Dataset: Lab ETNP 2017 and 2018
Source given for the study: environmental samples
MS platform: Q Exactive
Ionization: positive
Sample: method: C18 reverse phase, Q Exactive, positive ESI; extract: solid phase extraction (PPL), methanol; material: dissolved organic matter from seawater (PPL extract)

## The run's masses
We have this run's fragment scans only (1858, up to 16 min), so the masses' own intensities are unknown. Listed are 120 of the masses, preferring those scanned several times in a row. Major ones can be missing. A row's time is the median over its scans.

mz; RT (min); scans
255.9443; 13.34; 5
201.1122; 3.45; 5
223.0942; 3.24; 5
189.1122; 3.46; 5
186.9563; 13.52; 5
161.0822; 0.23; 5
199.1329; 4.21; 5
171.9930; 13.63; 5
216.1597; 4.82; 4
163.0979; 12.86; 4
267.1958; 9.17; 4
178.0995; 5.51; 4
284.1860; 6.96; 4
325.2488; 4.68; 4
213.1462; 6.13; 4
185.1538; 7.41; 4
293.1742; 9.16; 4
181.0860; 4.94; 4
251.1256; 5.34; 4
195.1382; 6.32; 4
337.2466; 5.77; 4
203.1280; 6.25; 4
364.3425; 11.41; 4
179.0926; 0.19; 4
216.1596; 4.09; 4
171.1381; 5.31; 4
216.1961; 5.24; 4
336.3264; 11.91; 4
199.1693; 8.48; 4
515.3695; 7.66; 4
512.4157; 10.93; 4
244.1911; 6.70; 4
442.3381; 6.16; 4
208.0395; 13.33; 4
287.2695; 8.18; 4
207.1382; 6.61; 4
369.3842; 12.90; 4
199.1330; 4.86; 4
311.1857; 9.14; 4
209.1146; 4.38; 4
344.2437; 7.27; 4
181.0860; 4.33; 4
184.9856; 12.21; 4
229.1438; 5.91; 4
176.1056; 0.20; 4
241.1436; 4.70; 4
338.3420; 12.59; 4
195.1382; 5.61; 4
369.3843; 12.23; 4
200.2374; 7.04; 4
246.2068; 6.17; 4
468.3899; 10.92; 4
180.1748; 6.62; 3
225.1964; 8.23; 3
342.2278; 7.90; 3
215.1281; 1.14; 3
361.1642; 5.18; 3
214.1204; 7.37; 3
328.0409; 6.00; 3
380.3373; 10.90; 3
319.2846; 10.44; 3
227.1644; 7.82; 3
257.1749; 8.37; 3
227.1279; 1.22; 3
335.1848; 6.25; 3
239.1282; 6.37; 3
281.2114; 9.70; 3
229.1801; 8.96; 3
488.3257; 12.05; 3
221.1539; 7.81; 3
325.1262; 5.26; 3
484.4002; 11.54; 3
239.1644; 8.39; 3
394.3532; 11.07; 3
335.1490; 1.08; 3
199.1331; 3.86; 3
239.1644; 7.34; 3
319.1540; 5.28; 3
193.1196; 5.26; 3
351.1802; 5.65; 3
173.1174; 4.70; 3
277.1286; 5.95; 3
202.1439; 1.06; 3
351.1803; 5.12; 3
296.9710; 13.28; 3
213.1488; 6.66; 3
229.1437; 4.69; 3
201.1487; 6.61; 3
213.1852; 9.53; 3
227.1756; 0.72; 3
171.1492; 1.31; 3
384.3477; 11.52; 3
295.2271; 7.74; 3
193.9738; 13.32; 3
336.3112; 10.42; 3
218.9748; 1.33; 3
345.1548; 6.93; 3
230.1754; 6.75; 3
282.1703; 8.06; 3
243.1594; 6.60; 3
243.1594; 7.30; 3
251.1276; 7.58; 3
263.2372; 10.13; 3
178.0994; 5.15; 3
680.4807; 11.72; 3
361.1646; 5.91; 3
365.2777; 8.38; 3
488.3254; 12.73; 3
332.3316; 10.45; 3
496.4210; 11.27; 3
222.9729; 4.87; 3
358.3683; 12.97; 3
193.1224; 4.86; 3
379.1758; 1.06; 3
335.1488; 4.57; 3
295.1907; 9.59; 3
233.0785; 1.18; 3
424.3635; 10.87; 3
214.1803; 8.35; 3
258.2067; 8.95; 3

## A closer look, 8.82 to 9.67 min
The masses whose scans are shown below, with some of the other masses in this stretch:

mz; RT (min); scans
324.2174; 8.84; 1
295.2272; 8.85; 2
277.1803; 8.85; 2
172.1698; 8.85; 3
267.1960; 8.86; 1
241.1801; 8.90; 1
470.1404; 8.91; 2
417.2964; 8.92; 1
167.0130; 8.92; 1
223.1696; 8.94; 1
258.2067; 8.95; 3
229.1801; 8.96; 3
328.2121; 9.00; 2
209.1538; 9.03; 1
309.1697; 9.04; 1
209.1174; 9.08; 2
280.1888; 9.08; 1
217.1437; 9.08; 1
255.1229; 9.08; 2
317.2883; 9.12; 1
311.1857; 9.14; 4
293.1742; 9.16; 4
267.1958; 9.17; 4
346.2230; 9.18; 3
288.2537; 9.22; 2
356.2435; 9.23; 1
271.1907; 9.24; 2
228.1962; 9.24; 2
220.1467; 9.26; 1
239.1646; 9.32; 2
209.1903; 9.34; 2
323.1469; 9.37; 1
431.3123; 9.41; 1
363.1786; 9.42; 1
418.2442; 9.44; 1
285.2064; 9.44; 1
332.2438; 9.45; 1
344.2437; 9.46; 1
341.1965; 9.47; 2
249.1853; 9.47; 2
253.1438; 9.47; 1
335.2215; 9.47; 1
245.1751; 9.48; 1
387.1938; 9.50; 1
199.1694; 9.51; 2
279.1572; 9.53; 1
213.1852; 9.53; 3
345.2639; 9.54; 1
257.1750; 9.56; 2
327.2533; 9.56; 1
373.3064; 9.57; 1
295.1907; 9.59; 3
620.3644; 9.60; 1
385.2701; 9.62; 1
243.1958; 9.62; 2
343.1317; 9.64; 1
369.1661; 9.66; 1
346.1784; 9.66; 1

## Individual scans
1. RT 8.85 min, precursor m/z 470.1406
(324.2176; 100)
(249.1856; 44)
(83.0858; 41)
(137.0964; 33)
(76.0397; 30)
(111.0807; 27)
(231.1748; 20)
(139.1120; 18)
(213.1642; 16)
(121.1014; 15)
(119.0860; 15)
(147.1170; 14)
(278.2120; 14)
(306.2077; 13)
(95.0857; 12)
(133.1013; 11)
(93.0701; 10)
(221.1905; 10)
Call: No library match. Formula: undetermined. Small ions: 139.1120 C9H15O+, 137.0964 C9H13O+, 111.0807 C7H11O+, 83.0858 C6H11+, 76.0397 C2H6NO2+.

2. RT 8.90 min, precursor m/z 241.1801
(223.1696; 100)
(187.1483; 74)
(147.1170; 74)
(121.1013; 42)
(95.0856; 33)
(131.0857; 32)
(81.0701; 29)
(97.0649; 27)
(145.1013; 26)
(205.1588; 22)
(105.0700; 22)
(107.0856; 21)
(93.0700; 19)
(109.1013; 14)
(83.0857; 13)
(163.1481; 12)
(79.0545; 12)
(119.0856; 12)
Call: Peaks explained: 223.1696 C14H23O2+, 187.1483 C14H19+, 147.1170 C11H15+. Tentatively the lipid FA 14:2;O (C14H24O3, [M+H]+).

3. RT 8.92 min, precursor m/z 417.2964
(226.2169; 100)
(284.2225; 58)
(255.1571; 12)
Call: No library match. Formula candidates: C21H41N2O6+, score 0.72. If right, neutral C21H40N2O6, [M+H]+. If C21H41N2O6+: assigned ions: 284.2225 C16H30NO3+, 226.2169 C14H28NO+.

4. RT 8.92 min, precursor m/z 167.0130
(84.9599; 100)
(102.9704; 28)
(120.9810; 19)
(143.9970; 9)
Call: Likely inorganic or metal-containing ion.

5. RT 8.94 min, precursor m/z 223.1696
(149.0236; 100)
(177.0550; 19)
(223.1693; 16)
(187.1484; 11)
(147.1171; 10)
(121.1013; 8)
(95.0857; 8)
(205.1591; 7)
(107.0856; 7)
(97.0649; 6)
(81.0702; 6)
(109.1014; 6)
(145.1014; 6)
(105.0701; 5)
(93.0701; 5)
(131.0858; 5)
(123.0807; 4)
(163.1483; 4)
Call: The ion is C14H23O2+. Much of the strong signal is not assigned to this ion.

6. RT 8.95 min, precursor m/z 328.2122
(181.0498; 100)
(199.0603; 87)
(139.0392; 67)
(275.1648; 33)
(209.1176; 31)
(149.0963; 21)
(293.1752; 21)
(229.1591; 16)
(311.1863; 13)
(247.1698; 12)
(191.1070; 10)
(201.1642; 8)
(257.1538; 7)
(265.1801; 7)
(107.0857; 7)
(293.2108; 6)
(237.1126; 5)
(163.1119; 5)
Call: Assigned product ions: 275.1648 C17H23O3+, 199.0603 C9H11O5+, 139.0392 C7H7O3+. Ion C17H30NO5+, likely [M+NH4]+ of C17H26O5; structure open.

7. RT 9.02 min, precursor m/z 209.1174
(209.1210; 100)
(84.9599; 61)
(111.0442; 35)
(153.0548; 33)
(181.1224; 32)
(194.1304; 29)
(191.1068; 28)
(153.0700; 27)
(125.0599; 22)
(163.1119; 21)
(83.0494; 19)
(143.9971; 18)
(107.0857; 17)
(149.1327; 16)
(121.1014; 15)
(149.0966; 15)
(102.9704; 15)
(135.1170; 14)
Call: Fragment formulas: 191.1068 C12H15O2+, 181.1224 C11H17O2+, 163.1119 C11H15O+, 153.0548 C8H9O3+, 125.0599 C7H9O2+, 111.0442 C6H7O2+. The ion is C12H17O3+.

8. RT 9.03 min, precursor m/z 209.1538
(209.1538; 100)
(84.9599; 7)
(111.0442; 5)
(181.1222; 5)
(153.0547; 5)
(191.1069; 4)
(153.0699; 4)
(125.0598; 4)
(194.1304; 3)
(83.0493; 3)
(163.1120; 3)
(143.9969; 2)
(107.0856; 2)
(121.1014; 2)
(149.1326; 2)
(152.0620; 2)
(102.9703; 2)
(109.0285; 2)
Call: Peaks explained: 181.1222 C11H17O2+, 111.0442 C6H7O2+. Ion C13H21O2+, likely [M+H]+ of C13H20O2; structure open.

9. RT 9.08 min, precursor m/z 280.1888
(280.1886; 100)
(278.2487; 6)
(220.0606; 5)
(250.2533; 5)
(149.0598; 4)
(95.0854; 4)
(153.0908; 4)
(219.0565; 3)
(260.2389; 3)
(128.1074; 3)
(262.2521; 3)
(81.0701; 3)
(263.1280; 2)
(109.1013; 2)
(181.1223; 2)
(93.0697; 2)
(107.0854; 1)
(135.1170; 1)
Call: The ion is C14H27NNaO3+. This ion alone may not settle the call.

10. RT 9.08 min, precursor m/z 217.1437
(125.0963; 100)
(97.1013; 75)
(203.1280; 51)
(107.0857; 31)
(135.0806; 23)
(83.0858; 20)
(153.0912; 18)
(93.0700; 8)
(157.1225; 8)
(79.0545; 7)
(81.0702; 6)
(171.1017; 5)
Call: Assigned product ions: 203.1280 C10H19O4+, 125.0963 C8H13O+, 97.1013 C7H13+. Likely Dimethyl azelate, COC(=O)CCCCCCCC(=O)OC (C11H20O4, [M+H]+). Class: Fatty Acyls.
Structure candidates for C11H20O4 [M+H]+, most likely first:
Dimethyl azelate, COC(=O)CCCCCCCC(=O)OC, p=71%
10-Methoxy-10-oxodecanoic acid, COC(=O)CCCCCCCCC(=O)O, p=4%
something else, p=25%

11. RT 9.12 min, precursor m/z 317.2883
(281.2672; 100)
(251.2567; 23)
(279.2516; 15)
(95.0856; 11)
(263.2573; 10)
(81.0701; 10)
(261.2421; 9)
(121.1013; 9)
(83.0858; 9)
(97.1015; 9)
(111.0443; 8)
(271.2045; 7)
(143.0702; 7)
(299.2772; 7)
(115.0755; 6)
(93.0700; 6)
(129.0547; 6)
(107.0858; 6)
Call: The ion is C18H38NO3+. The selected precursor is its M+1 isotope peak.

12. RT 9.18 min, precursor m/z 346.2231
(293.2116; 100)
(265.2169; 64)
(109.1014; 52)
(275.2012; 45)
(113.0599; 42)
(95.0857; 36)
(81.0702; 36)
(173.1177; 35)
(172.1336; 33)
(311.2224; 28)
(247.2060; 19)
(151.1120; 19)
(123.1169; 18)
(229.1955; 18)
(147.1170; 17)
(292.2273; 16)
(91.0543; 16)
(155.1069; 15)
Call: Ion formula probably C17H32NO6+. A better scan would help confirm this.

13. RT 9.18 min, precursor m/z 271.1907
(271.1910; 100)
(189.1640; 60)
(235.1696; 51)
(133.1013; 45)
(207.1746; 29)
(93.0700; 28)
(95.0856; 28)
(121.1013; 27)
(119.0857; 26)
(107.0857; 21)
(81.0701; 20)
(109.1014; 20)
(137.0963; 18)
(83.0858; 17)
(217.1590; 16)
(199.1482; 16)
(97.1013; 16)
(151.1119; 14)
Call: Assigned ions: 235.1696 C15H23O2+, 207.1746 C14H23O+, 189.1640 C14H21+, 133.1013 C10H13+. Ion C15H27O4+, likely [M+H]+ of C15H26O4; structure open. Class: Fatty Acyls.

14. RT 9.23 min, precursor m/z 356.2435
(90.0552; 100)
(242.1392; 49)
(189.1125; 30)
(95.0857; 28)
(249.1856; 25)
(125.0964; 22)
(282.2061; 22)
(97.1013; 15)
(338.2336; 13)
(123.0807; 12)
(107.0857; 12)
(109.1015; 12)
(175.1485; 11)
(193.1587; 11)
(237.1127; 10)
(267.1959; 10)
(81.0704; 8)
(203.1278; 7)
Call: Ion C19H34NO5+, likely [M+H]+ of C19H33NO5; structure open. Class: Carboxylic acids and derivatives.

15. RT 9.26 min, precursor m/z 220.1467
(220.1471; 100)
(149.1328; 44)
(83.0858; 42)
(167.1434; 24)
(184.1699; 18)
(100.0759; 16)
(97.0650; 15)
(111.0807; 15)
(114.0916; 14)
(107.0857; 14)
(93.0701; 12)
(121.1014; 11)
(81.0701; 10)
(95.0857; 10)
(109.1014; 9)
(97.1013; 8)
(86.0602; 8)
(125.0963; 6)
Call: Fragments: 184.1699 C11H22NO+, 114.0916 C6H12NO+, 111.0807 C7H11O+, 100.0759 C5H10NO+, 97.0650 C6H9O+, 83.0858 C6H11+. Ion formula probably C11H23ClNO+.

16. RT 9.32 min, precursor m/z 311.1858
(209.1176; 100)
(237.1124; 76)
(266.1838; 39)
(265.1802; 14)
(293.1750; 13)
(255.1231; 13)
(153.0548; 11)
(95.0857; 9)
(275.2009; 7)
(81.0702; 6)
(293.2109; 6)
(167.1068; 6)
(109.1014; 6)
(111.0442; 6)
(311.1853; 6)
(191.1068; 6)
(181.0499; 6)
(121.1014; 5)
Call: Ion C17H27O5+, likely [M+H]+ of C17H26O5; structure open.

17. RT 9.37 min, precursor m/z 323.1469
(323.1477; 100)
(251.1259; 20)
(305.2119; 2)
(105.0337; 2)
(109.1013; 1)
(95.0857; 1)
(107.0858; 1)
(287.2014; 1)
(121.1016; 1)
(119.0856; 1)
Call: Fragment formulas: 251.1259 C12H20NaO4+, 119.0856 C9H11+, 109.1013 C8H13+, 107.0858 C8H11+, 105.0337 C7H5O+, 95.0857 C7H11+. Ion formula probably C15H24NaO6+.

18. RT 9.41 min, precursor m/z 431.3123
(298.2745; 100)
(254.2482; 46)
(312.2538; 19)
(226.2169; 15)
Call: Fragments: 298.2745 C18H36NO2+, 254.2482 C16H32NO+. Ion C22H43N2O6+, likely [M+H]+ of C22H42N2O6; structure open. Class: Carboxylic acids and derivatives.
Structure candidates for C22H42N2O6 [M+H]+, most likely first:
CCCCCCCCCCCCCC(=O)N(CCO)CCN(CC(=O)O)CC(=O)O, p=58%
something else, p=42%

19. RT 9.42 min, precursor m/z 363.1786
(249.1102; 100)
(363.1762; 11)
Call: The ion is C18H28NaO6+.

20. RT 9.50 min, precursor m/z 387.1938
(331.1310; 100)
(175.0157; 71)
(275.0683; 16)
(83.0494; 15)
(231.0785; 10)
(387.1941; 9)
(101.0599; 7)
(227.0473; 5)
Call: Assigned ions: 101.0599 C5H9O2+, 83.0494 C5H7O+. Ion C21H27N2O5+, likely [M+H]+ of C21H26N2O5; structure open.

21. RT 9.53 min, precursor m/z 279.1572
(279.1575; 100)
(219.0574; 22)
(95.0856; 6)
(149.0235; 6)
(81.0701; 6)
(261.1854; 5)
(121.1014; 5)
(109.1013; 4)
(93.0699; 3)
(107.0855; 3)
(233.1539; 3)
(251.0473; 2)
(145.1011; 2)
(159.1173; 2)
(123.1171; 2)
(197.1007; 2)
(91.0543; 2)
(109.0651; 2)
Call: Assigned ions: 109.1013 C8H13+, 95.0856 C7H11+, 93.0699 C7H9+, 81.0701 C6H9+. Ion formula probably C14H24NaO4+.

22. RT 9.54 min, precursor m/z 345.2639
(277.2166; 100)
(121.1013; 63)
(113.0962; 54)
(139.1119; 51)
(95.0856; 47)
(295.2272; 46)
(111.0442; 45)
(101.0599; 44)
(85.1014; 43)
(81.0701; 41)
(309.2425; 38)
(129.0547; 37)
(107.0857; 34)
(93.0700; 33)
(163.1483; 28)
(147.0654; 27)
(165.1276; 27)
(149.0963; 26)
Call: Fragments: 277.2166 C18H29O2+, 139.1119 C9H15O+, 113.0962 C7H13O+, 95.0856 C7H11+. Tentatively the lipid FA 18:1;O3 methyl ester (C19H36O5, [M+H]+).

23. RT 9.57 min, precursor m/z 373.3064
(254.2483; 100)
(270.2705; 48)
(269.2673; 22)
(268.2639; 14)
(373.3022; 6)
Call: Fragment formulas: 268.2639 C17H34NO+, 254.2483 C16H32NO+. Tentatively CCCCCCCCCCCCCC(=O)NCCN(CCO)CC(=O)O or a related isomer (C20H40N2O4, [M+H]+). Class: Carboxylic acids and derivatives.

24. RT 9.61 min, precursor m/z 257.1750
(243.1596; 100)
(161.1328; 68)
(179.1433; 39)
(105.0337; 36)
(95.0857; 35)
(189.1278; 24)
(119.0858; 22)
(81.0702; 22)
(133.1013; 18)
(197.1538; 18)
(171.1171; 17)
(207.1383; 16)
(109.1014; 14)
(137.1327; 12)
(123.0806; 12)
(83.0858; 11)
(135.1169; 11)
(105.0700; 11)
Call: Peaks explained: 243.1596 C13H23O4+, 179.1433 C12H19O+, 161.1328 C12H17+. Tentatively the lipid FA 13:2;O2 methyl ester (C14H24O4, [M+H]+).

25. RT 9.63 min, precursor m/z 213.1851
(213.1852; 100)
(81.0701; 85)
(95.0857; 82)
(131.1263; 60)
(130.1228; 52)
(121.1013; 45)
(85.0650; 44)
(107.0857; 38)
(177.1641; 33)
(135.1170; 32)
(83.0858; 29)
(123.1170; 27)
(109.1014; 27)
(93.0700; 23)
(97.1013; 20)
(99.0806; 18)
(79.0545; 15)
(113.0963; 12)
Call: Fragments: 95.0857 C7H11+, 81.0701 C6H9+. Ion C13H25O2+, likely [M+H]+ of C13H24O2; structure open.

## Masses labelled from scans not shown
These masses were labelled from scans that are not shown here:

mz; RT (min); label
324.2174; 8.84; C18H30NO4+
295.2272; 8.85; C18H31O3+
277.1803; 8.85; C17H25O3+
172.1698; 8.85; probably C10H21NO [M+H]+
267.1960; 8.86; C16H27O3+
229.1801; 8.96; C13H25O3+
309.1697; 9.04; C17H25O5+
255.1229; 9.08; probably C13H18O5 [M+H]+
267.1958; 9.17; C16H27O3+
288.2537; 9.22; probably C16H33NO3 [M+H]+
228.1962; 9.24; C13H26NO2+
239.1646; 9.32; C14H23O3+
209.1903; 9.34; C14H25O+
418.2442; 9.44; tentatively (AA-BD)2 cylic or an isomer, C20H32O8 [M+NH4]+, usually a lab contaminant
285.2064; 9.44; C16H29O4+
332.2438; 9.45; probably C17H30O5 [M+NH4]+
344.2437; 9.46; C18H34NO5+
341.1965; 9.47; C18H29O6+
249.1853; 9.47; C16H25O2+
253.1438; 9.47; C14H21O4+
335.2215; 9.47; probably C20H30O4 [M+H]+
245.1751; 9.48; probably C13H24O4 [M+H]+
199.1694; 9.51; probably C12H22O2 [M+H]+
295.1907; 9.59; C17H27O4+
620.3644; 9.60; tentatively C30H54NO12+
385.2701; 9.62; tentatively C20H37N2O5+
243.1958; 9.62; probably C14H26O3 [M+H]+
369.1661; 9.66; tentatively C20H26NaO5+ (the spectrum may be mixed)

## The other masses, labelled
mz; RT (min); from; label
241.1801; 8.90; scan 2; tentatively FA 14:2;O, C14H24O3 [M+H]+
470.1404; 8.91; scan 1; unknown
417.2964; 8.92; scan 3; unknown
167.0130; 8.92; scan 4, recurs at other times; probably an inorganic or metal-containing ion (perhaps background, or a peak's tail)
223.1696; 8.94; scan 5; probably C14H23O2+ (the spectrum may be mixed)
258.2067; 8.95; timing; probably [M+NH4]+ of the molecule that gives 241.1801 (tentatively FA 14:2;O)
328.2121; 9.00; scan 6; probably C17H26O5 [M+NH4]+
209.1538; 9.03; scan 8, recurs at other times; probably C13H20O2 [M+H]+ (perhaps background, or a peak's tail)
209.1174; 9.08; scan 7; C12H17O3+
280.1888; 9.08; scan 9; probably C14H27NNaO3+
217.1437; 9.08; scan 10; likely Dimethyl azelate, C11H20O4 [M+H]+
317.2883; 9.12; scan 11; perhaps an isotope peak of C18H38NO3+
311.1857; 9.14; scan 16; probably C17H26O5 [M+H]+
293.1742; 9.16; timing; probably [M+H-H2O]+ of the molecule that gives 311.1857 (C17H26O5)
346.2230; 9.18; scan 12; tentatively C17H32NO6+
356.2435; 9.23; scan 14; probably C19H33NO5 [M+H]+
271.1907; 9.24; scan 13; probably C15H26O4 [M+H]+
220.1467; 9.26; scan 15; tentatively C11H23ClNO+
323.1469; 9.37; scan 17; tentatively C15H24NaO6+
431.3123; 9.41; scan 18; probably C22H42N2O6 [M+H]+
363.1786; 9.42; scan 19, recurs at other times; C18H28NaO6+ (perhaps background, or a peak's tail)
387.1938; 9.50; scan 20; probably C21H26N2O5 [M+H]+
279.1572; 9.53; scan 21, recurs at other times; tentatively C14H24NaO4+ (perhaps background, or a peak's tail)
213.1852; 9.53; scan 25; probably C13H24O2 [M+H]+
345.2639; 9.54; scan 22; tentatively FA 18:1;O3 methyl ester, C19H36O5 [M+H]+
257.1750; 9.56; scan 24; tentatively FA 13:2;O2 methyl ester, C14H24O4 [M+H]+
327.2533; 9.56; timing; probably [M+H-H2O]+ of the molecule that gives 345.2639 (tentatively FA 18:1;O3 methyl ester)
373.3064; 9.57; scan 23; tentatively CCCCCCCCCCCCCC(=O)NCCN(CCO)CC(=O)O or an isomer, C20H40N2O4 [M+H]+, usually a lab contaminant
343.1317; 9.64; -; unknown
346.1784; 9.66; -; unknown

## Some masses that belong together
- At 8.90 min, 2 masses probably come from one molecule, tentatively FA 14:2;O (C14H24O3): 241.1801 [M+H]+ and 258.2067 [M+NH4]+.
- At 9.14 min, 2 masses probably come from one molecule, C17H26O5: 311.1857 [M+H]+ and 293.1742 [M+H-H2O]+.
- At 9.54 min, 2 masses probably come from one molecule, tentatively FA 18:1;O3 methyl ester (C19H36O5): 345.2639 [M+H]+ and 327.2533 [M+H-H2O]+.